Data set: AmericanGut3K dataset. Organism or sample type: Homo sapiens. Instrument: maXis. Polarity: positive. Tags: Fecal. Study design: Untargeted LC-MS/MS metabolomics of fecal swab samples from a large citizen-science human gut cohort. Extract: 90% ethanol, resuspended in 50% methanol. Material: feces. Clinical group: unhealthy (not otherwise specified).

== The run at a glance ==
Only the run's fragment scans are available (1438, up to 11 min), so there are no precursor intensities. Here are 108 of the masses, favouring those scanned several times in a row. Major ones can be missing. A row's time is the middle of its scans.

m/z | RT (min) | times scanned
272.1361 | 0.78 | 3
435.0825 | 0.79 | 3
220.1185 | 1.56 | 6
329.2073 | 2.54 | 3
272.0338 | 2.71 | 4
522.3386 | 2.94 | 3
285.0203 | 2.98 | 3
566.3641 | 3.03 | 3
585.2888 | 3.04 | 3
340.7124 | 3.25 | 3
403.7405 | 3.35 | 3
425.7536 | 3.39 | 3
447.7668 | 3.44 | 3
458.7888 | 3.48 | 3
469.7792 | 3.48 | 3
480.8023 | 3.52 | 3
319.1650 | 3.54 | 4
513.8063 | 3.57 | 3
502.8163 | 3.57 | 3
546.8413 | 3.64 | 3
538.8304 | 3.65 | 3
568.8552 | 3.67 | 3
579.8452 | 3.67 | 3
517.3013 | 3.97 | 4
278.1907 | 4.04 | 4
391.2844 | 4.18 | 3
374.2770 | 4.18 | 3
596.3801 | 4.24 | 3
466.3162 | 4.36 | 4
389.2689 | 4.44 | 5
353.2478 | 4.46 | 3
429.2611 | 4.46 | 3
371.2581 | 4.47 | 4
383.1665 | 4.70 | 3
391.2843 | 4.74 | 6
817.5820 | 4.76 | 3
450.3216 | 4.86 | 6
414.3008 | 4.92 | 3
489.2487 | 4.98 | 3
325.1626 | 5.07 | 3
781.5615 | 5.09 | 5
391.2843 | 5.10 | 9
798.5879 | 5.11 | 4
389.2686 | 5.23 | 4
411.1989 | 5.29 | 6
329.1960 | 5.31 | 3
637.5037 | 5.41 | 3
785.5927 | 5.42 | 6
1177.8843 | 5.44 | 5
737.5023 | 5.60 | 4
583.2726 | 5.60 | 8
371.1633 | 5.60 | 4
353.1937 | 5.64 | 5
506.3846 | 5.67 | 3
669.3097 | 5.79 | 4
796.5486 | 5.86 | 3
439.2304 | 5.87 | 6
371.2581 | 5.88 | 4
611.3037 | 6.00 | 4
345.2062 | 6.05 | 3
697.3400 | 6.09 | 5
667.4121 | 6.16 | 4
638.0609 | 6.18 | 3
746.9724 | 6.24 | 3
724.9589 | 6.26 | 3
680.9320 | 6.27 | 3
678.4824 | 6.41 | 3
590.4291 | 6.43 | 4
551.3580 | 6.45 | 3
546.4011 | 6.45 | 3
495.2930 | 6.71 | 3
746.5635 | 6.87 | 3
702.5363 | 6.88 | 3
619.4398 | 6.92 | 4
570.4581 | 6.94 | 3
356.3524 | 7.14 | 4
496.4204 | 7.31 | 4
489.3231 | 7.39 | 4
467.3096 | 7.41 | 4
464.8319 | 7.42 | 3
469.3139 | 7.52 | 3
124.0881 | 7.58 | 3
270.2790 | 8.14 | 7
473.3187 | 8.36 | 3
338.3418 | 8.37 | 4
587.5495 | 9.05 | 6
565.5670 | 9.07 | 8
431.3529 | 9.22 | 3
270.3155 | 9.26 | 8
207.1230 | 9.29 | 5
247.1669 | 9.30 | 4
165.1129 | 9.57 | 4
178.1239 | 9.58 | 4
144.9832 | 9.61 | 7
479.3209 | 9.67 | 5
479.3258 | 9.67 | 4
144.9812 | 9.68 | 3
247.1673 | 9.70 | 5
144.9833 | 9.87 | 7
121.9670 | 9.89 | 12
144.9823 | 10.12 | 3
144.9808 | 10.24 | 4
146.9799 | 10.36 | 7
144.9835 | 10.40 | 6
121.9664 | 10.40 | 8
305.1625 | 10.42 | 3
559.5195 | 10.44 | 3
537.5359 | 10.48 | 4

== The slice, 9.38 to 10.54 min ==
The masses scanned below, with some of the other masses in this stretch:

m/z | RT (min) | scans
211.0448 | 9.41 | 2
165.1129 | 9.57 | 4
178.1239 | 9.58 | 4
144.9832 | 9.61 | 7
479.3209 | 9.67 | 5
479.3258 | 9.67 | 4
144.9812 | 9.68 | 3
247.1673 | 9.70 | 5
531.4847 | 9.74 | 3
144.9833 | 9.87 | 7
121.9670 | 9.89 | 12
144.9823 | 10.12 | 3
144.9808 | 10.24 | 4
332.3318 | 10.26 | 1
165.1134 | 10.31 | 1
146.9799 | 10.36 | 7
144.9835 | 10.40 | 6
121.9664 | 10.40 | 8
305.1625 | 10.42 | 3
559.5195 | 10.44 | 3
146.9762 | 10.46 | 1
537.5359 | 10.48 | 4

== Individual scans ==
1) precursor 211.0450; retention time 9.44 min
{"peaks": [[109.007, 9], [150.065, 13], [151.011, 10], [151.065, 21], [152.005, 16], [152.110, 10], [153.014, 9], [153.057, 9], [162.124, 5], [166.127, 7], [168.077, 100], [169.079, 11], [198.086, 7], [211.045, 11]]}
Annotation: No confident formula. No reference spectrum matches.

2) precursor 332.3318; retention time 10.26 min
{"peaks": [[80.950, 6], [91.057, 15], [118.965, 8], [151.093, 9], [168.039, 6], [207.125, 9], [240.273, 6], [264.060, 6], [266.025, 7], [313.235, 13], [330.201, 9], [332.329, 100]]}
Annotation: Ion formula probably C23H42N+.

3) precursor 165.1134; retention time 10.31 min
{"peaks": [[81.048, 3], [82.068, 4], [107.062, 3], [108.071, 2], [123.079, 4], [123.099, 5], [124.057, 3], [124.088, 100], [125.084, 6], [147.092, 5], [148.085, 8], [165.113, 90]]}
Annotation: Composition C8H13N4+; not identified further. This scan alone may not settle the call.
Assigned peaks: m/z 124.088 C6H10N3+; m/z 165.113 C8H13N4+ (precursor)

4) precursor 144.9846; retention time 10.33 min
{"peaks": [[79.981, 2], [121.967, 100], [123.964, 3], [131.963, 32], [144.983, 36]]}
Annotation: Reads as inorganic or metal-containing ion. This scan alone may not settle the call.

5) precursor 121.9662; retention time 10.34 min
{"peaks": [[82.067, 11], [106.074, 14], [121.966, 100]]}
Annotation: Reads as inorganic or metal-containing ion. This scan alone may not settle the call.

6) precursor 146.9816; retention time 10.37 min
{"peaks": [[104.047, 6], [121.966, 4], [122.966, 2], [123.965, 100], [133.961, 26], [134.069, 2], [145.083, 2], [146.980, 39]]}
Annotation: Reads as inorganic or metal-containing ion.

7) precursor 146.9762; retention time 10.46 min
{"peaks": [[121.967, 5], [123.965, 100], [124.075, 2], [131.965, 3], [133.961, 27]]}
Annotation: Reads as inorganic or metal-containing ion.

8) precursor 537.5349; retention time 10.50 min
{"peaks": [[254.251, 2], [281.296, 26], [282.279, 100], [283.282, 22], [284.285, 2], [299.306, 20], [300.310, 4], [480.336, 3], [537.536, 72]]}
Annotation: Ion C34H69N2O2+, likely [M+H]+ of C34H68N2O2; structure open. This scan alone may not settle the call.
Assigned peaks: m/z 282.279 C18H36NO+; m/z 299.306 C18H39N2O+; m/z 537.536 C34H69N2O2+ (precursor)
Possible structures for C34H68N2O2 [M+H]+ (probability): N-[2-(hexadecanoylamino)ethyl]hexadecanamide, CCCCCCCCCCCCCCCC(=O)NCCNC(=O)CCCCCCCCCCCCCCC 45%; other 55%

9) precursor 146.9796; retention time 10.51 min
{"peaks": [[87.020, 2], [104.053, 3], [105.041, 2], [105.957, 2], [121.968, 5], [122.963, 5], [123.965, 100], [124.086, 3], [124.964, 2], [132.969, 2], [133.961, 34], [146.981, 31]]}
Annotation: Reads as inorganic or metal-containing ion.

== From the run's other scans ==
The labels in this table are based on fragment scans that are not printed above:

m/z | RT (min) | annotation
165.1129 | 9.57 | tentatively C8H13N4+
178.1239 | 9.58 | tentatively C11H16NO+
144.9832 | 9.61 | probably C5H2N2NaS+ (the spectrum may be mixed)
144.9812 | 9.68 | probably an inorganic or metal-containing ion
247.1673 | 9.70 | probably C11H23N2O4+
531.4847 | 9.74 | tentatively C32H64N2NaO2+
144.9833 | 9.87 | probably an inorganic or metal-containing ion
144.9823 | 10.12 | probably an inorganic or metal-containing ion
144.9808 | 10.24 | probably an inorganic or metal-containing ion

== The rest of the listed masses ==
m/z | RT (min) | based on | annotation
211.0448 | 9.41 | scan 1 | no label
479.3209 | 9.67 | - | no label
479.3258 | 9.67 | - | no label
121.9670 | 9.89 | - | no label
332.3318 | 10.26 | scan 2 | tentatively C23H42N+
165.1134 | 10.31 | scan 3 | probably C8H13N4+
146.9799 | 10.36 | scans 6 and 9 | probably an inorganic or metal-containing ion
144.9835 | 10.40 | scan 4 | probably an inorganic or metal-containing ion
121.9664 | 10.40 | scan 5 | probably an inorganic or metal-containing ion
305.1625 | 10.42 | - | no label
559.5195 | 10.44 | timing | probably [M+Na]+ of the molecule that gives 537.5359 (C34H68N2O2)
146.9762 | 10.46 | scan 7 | probably an inorganic or metal-containing ion
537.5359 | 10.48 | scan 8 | probably C34H68N2O2 [M+H]+

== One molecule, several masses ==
- At 10.48 min, 2 masses probably come from one molecule, C34H68N2O2: 537.5359 [M+H]+ and 559.5195 [M+Na]+.